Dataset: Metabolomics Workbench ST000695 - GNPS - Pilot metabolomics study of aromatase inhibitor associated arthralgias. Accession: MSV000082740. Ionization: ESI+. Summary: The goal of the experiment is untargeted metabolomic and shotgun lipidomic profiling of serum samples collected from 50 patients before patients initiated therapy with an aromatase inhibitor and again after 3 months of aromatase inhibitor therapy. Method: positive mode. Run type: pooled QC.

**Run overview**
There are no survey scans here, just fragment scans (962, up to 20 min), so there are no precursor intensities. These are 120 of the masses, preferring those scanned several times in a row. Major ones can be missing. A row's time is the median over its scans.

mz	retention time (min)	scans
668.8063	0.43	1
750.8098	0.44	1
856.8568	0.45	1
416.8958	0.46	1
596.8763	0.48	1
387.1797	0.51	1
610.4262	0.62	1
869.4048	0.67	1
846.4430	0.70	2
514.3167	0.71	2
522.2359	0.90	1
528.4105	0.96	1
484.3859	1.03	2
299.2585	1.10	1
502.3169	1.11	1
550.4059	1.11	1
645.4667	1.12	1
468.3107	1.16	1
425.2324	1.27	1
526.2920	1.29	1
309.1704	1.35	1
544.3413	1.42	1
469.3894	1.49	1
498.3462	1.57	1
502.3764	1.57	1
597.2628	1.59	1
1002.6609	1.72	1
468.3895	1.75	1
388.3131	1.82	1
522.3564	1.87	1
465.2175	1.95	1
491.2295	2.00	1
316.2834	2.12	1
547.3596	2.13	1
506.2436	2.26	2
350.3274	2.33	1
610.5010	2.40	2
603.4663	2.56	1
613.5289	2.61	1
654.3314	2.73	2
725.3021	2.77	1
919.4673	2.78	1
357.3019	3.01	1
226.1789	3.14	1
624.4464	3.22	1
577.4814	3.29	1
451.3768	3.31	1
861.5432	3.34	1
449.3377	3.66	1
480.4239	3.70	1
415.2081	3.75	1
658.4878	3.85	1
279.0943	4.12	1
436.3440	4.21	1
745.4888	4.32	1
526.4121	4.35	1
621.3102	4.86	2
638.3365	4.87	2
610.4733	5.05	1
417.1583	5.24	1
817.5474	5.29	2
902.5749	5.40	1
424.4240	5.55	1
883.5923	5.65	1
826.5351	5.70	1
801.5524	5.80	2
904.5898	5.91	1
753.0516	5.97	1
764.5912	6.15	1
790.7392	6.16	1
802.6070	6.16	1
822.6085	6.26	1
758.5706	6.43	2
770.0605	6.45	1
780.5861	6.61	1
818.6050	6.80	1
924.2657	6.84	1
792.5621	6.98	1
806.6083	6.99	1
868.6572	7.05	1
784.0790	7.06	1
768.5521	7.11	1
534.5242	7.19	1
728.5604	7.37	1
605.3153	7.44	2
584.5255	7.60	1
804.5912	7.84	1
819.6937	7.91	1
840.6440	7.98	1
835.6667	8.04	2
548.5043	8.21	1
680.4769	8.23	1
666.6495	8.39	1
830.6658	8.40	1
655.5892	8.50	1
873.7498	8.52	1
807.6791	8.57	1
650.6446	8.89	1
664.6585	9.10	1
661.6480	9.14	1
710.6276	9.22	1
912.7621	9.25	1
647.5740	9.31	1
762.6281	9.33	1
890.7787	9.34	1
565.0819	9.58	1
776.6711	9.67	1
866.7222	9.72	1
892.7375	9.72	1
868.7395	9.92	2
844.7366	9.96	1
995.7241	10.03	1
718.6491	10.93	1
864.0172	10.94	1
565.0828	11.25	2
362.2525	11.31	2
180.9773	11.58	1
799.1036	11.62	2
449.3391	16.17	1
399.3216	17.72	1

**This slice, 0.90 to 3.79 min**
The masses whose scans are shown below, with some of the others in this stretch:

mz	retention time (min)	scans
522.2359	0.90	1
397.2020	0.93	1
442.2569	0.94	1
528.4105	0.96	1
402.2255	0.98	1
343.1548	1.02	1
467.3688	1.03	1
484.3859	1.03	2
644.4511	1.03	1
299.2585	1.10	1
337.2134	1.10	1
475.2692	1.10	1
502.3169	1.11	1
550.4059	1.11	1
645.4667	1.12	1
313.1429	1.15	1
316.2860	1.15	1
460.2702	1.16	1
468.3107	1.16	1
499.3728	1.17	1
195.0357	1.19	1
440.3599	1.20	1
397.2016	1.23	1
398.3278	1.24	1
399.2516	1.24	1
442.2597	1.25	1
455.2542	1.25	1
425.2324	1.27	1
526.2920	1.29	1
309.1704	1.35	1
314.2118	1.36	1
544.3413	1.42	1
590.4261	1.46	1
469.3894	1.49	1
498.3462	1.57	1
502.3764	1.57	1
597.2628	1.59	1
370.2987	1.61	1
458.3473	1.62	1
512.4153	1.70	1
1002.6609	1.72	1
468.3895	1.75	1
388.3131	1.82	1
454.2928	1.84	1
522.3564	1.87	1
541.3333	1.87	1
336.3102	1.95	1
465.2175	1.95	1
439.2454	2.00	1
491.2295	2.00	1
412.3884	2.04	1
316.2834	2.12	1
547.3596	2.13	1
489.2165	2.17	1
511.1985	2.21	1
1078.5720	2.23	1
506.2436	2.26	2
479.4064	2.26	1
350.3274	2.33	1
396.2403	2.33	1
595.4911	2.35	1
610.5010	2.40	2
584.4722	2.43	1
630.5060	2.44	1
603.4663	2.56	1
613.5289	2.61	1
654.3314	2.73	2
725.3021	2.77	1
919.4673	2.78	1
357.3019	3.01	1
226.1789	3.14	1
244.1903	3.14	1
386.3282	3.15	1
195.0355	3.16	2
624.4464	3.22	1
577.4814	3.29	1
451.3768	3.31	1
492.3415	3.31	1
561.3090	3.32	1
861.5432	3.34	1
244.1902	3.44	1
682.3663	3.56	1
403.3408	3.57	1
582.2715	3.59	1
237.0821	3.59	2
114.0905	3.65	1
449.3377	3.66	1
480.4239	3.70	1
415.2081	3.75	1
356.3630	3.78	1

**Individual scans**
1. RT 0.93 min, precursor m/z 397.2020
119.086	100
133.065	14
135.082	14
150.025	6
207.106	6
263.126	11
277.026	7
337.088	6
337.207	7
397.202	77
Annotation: Ion formula C24H29O5+; adduct and structure open. A better scan would help confirm this.
Ranked candidates for C24H30O6 [M+H-H2O]+: 17% Dimethyldibenzylidene sorbitol, Cc1ccc(C2OC3COC(c4ccc(C)c(C)c4)OC3C(C(O)CO)O2)cc1C | 6% Cc1ccc(C)c(C2OC3COC(c4cc(C)ccc4C)OC3C(C(O)CO)O2)c1 | 77% other
Peak assignments: 119.086 = C9H11+ | 133.065 = C9H9O+ | 135.082 = C9H11O+ | 397.202 = precursor

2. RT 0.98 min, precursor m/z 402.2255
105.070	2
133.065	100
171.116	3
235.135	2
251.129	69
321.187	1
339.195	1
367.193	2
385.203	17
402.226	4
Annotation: Ion formula probably C23H32NO5+.
Peak assignments: 133.065 = C9H9O+ | 251.129 = C14H19O4+ | 385.203 = C23H29O5+ | 402.226 = precursor

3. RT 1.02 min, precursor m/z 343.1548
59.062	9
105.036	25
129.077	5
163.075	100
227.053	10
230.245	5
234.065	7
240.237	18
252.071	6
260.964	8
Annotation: Tentatively Di(propylene glycol) dibenzoate, CC(COCC(C)OC(=O)c1ccccc1)OC(=O)c1ccccc1 (C20H22O5, [M+H]+). A better scan would help confirm this.
Ranked candidates for C20H22O5 [M+H]+: 64% Di(propylene glycol) dibenzoate, CC(COCC(C)OC(=O)c1ccccc1)OC(=O)c1ccccc1 | 4% 2-(2-benzoyloxypropoxy)propyl benzoate, CC(COC(=O)c1ccccc1)OCC(C)OC(=O)c1ccccc1 | 3% 3-(3-benzoyloxypropoxy)propyl benzoate, O=C(OCCCOCCCOC(=O)c1ccccc1)c1ccccc1 | 29% other
Peak assignments: 163.075 = C10H11O2+

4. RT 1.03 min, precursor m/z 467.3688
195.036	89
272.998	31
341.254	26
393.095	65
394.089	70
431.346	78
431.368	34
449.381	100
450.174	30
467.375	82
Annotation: Ion formula probably C28H51O5+. A better scan would help confirm this. Much of the strong signal is not assigned to this ion.

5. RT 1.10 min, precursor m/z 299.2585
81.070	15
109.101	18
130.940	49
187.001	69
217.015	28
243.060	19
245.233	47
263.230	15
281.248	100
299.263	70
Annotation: Losses from the precursor: H2O to 281.248. By mass alone: 109.101 C8H13+, 81.070 C6H9+. No confident formula. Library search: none.

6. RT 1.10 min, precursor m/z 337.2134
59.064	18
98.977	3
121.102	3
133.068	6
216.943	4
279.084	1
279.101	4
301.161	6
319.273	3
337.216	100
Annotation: Ion formula probably C18H34KO3+. Another ion of the same compound would help confirm this.

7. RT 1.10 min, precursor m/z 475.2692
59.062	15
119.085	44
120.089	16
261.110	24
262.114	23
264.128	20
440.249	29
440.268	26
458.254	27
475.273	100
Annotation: No confident formula. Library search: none.

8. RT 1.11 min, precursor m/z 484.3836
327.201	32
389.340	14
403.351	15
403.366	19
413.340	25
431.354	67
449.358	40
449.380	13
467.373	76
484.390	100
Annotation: Ion formula probably C24H54NO8+. The call may need more than this one scan.

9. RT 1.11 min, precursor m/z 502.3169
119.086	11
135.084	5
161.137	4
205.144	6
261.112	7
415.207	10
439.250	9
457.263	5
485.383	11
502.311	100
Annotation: Losses from the precursor: C2H7N to 457.263. By mass alone: 119.086 C9H11+. No confident formula. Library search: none.

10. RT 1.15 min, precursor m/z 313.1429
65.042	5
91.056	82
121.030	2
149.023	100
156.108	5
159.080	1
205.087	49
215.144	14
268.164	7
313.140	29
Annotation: Likely Benzyl butyl phthalate, CCCCOC(=O)c1ccccc1C(=O)OCc1ccccc1 or a close isomer (C19H20O4, [M+H]+).
Ranked candidates for C19H20O4 [M+H]+: 47% Benzyl butyl phthalate, CCCCOC(=O)c1ccccc1C(=O)OCc1ccccc1 | 53% other
Peak assignments: 91.056 = C7H7+ | 149.023 = C8H5O3+ | 205.087 = C12H13O3+ | 215.144 = C15H19O+

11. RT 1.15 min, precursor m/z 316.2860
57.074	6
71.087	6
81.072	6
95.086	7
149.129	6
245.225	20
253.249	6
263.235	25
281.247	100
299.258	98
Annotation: Candidate ion formulas, none certain: C18H38NO3+, score 0.65. If C18H38NO3+: peaks explained: 299.258 C18H35O3+, 281.247 C18H33O2+, 95.086 C7H11+, 71.087 C5H11+. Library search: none.

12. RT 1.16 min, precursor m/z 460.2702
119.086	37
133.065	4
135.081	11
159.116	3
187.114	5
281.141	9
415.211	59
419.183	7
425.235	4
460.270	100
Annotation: Ion formula probably C26H38NO6+.
Peak assignments: 119.086 = C9H11+ | 133.065 = C9H9O+ | 135.081 = C9H11O+ | 187.114 = C13H15O+ | 281.141 = C15H21O5+ | 415.211 = C24H31O6+ | 425.235 = C26H33O5+ | 460.270 = precursor

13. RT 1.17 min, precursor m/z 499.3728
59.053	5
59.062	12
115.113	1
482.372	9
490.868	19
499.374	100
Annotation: By mass alone: 115.113 C7H15O+, 59.062 C2H7N2+. No confident formula. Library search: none.

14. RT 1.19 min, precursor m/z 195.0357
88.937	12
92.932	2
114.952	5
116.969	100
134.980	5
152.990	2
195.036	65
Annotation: Reads as inorganic or metal-containing ion.

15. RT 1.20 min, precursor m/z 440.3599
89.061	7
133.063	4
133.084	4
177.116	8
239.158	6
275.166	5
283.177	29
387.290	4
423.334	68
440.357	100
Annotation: Ion C22H50NO7+, likely [M+NH4]+ of C22H46O7; structure open. Likely class: Organooxygen compounds. A better scan would help confirm this.
Ranked candidates for C22H46O7 [M+NH4]+: 34% CCCCCCCCCCOCCOCCOCCOCCOCCOCCO | 4% CCCCCCCCC(C)OCCOCCOCCOCCOCCOCCO (in silico) | 4% CCCCCC(CCC)COCCOCCOCCOCCOCCOCCO | 58% other
Peak assignments: 89.061 = C4H9O2+ | 177.116 = C11H15NO+• | 283.177 = C12H27O7+ | 423.334 = C22H47O7+ | 440.357 = precursor

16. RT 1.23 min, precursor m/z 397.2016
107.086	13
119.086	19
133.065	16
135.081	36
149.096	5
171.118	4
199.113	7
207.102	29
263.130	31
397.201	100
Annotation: Ion formula probably C24H29O5+.
Ranked candidates for C24H30O6 [M+H-H2O]+: 10% Dimethyldibenzylidene sorbitol, Cc1ccc(C2OC3COC(c4ccc(C)c(C)c4)OC3C(C(O)CO)O2)cc1C | 3% Cc1cc(C)cc(C2OC3COC(c4cc(C)cc(C)c4)OC3C(C(O)CO)O2)c1 | 87% other
Peak assignments: 107.086 = C8H11+ | 119.086 = C9H11+ | 133.065 = C9H9O+ | 135.081 = C9H11O+ | 149.096 = C10H13O+ | 171.118 = C13H15+ | 199.113 = C14H15O+ | 207.102 = C12H15O3+ | 263.130 = C15H19O4+ | 397.201 = precursor

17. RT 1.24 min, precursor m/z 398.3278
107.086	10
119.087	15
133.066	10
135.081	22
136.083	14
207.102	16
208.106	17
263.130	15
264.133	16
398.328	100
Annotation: Ion formula probably C23H44NO4+.

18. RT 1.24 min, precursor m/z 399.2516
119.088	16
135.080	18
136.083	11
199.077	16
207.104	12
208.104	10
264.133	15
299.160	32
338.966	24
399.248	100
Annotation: No confident formula. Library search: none.

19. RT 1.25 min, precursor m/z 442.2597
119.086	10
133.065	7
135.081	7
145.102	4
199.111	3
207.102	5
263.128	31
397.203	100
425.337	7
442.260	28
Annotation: Losses from the precursor: C2H7N to 397.203. Candidate ion formulas, none certain: C26H36NO5+, score 0.63. If C26H36NO5+: assigned product ions: 397.203 C24H29O5+, 263.128 C15H19O4+, 207.102 C12H15O3+, 135.081 C9H11O+, 133.065 C9H9O+, 119.086 C9H11+. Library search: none.

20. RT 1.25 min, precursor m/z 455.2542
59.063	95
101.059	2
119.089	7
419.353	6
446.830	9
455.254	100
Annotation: Ion formula probably C26H35N2O5+. Another ion of the same compound would help confirm this.

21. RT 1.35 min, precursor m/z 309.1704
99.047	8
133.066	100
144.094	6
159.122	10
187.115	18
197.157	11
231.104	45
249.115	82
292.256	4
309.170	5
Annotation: Ion C17H25O5+, likely [M+H]+ of C17H24O5; structure open. A better scan would help confirm this.
Peak assignments: 133.066 = C9H9O+ | 231.104 = C14H15O3+ | 309.170 = precursor

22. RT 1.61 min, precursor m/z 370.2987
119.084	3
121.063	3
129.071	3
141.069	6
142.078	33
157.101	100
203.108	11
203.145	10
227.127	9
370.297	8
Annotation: Ion formula probably C21H40NO4+.
Ranked candidates for C21H36O4 [M+NH4]+: 21% 2-[2-[2-(4-nonylphenoxy)ethoxy]ethoxy]ethanol, CCCCCCCCCc1ccc(OCCOCCOCCO)cc1 | 4% CCCCCCC(C)(C)c1ccc(OCCOCCOCCO)cc1 | 75% other
Peak assignments: 142.078 = C11H10+• | 157.101 = C12H13+ | 203.108 = C13H15O2+ | 203.145 = C14H19O+ | 227.127 = C12H19O4+ | 370.297 = precursor

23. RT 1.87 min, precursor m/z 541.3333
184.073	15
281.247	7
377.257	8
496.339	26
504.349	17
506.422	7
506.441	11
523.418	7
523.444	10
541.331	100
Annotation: No confident formula. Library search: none.

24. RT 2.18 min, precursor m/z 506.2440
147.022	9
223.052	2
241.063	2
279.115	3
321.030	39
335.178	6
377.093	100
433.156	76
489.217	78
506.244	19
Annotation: Ion C23H42NO7P2+, likely [M+NH4]+ of C23H38O7P2; structure open.
Ranked candidates for C23H38O7P2 [M+NH4]+: 18% CC(C)(C)c1cc(C(C)(C)C)c(OP2OCC3(CO2)COP(=O)(O)OC3)c(C(C)(C)C)c1 (in silico) | 82% other
Peak assignments: 147.022 = C5H8O3P+ | 321.030 = C11H15O7P2+ | 377.093 = C15H23O7P2+ | 433.156 = C19H31O7P2+ | 489.217 = C23H39O7P2+ | 506.244 = precursor

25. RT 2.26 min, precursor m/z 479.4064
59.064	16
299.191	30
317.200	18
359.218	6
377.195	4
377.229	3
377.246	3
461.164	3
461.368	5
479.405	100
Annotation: Ion formula C25H55N2O6+; adduct and structure open. Another ion of the same compound would help confirm this.

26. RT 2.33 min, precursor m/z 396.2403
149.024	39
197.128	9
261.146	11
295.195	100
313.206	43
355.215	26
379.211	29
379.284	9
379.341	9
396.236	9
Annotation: Candidate ion formulas, none certain: C21H34NO6+, score 0.18. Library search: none.

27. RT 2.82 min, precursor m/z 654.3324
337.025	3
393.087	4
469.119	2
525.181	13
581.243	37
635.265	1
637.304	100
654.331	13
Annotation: Tentatively CC(C)(C)c1ccc(OP2(=O)OCC3(CO2)COP(=O)(Oc2ccc(C(C)(C)C)cc2C(C)(C)C)OC3)c(C(C)(C)C)c1 (C33H50O8P2, [M+NH4]+).
Ranked candidates for C33H50O8P2 [M+NH4]+: 63% CC(C)(C)c1ccc(OP2(=O)OCC3(CO2)COP(=O)(Oc2ccc(C(C)(C)C)cc2C(C)(C)C)OC3)c(C(C)(C)C)c1 | 37% other
Peak assignments: 393.087 = C15H23O8P2+ | 525.181 = C25H35O8P2+ | 581.243 = C29H43O8P2+ | 637.304 = C33H51O8P2+ | 654.331 = precursor

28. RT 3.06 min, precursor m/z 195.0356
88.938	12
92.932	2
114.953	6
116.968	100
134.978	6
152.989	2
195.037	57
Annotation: Reads as inorganic or metal-containing ion.

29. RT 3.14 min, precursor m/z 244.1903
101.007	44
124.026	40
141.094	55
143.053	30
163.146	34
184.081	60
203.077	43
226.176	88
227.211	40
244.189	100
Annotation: No confident formula. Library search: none.

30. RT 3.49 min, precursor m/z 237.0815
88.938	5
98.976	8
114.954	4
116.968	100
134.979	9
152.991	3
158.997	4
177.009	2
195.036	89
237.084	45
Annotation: Reads as inorganic or metal-containing ion.

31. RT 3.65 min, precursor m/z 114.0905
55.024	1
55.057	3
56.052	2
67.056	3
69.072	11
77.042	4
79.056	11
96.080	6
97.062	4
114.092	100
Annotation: [M+H]+ of C6H11NO, probably Caprolactam, OC1=NCCCCC1.

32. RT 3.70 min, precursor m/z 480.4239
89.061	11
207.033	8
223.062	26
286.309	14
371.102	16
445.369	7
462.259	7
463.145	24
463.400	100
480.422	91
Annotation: Losses from the precursor: NH3 to 463.400. By mass alone: 89.061 C4H9O2+. No confident formula. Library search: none.

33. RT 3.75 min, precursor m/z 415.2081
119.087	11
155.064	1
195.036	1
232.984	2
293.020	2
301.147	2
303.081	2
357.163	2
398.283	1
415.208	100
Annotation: Ion formula probably C22H32NaO6+.

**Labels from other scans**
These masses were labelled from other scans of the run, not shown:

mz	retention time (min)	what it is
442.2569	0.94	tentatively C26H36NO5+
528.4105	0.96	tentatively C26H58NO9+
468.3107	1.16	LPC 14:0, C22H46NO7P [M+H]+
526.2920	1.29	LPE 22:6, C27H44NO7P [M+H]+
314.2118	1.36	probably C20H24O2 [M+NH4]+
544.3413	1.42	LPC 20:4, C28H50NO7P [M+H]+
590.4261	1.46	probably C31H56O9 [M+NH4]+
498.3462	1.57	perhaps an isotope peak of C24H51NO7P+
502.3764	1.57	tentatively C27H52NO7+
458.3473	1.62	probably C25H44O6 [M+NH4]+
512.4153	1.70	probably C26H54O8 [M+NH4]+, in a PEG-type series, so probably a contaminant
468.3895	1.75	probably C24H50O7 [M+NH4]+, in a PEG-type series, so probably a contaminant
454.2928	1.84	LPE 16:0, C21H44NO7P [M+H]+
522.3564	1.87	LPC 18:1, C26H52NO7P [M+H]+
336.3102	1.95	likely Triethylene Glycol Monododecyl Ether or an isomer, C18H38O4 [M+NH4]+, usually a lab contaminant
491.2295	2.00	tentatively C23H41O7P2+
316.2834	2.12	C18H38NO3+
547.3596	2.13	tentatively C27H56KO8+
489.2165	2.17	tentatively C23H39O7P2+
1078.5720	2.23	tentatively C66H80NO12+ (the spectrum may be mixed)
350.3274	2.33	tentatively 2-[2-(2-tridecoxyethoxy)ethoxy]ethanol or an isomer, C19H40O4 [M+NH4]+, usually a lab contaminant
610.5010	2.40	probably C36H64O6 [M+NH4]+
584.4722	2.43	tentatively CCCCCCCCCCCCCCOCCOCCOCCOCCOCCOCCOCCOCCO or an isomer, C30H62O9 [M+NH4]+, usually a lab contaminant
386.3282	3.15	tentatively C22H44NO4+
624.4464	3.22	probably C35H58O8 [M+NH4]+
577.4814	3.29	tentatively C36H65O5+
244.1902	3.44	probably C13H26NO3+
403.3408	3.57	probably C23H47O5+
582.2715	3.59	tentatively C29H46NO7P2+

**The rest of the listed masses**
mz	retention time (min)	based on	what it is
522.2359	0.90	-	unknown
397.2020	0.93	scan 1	probably C24H29O5+
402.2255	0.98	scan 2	tentatively C23H32NO5+
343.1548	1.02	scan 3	tentatively Di(propylene glycol) dibenzoate, C20H22O5 [M+H]+, usually a lab contaminant
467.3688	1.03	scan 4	tentatively C28H51O5+ (the spectrum may be mixed)
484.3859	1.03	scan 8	tentatively C24H54NO8+
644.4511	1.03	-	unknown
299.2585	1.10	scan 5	unknown
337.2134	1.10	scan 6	tentatively C18H34KO3+
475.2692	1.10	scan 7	unknown
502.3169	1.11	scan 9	unknown
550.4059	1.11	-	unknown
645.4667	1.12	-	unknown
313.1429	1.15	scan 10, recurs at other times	likely Benzyl butyl phthalate or an isomer, C19H20O4 [M+H]+, usually a lab contaminant (perhaps background, or a peak's tail)
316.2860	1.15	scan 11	unknown
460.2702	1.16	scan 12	tentatively C26H38NO6+
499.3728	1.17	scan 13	unknown
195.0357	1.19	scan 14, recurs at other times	probably an inorganic or metal-containing ion (perhaps background, or a peak's tail)
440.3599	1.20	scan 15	probably C22H46O7 [M+NH4]+
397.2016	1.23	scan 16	tentatively C24H29O5+
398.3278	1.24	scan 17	tentatively C23H44NO4+
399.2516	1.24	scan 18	unknown
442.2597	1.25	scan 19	unknown
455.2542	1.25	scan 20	tentatively C26H35N2O5+
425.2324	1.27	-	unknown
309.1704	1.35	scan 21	probably C17H24O5 [M+H]+
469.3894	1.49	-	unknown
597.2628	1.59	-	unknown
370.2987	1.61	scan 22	tentatively C21H40NO4+
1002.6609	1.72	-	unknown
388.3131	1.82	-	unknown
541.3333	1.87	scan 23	unknown
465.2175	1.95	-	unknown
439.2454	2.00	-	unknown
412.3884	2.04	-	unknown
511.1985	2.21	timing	probably [M+Na]+ of the molecule that gives 506.2436 (C23H38O7P2)
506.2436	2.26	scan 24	probably C23H38O7P2 [M+NH4]+
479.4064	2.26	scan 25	probably C25H55N2O6+
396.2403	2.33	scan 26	unknown
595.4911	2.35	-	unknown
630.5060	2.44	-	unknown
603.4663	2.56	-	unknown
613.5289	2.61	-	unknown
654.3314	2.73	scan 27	tentatively CC(C)(C)c1ccc(OP2(=O)OCC3(CO2)COP(=O)(Oc2ccc(C(C)(C)C)cc2C(C)(C)C)OC3)c(C(C)(C)C)c1, C33H50O8P2 [M+NH4]+, usually a lab contaminant
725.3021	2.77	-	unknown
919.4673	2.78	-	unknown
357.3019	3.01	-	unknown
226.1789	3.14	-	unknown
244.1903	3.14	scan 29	unknown
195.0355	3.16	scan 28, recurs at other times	probably an inorganic or metal-containing ion (perhaps background, or a peak's tail)
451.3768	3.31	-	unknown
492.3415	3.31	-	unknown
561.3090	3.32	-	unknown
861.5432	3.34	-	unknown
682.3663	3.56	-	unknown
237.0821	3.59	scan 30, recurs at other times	probably an inorganic or metal-containing ion (perhaps background, or a peak's tail)
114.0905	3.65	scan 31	likely Caprolactam, C6H11NO [M+H]+, usually a lab contaminant
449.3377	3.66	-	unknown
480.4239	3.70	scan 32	unknown
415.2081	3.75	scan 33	tentatively C22H32NaO6+
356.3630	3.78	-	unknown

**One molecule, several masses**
- At 2.26 min, 2 masses probably come from one molecule, C23H38O7P2: 506.2436 [M+NH4]+ and 511.1985 [M+Na]+.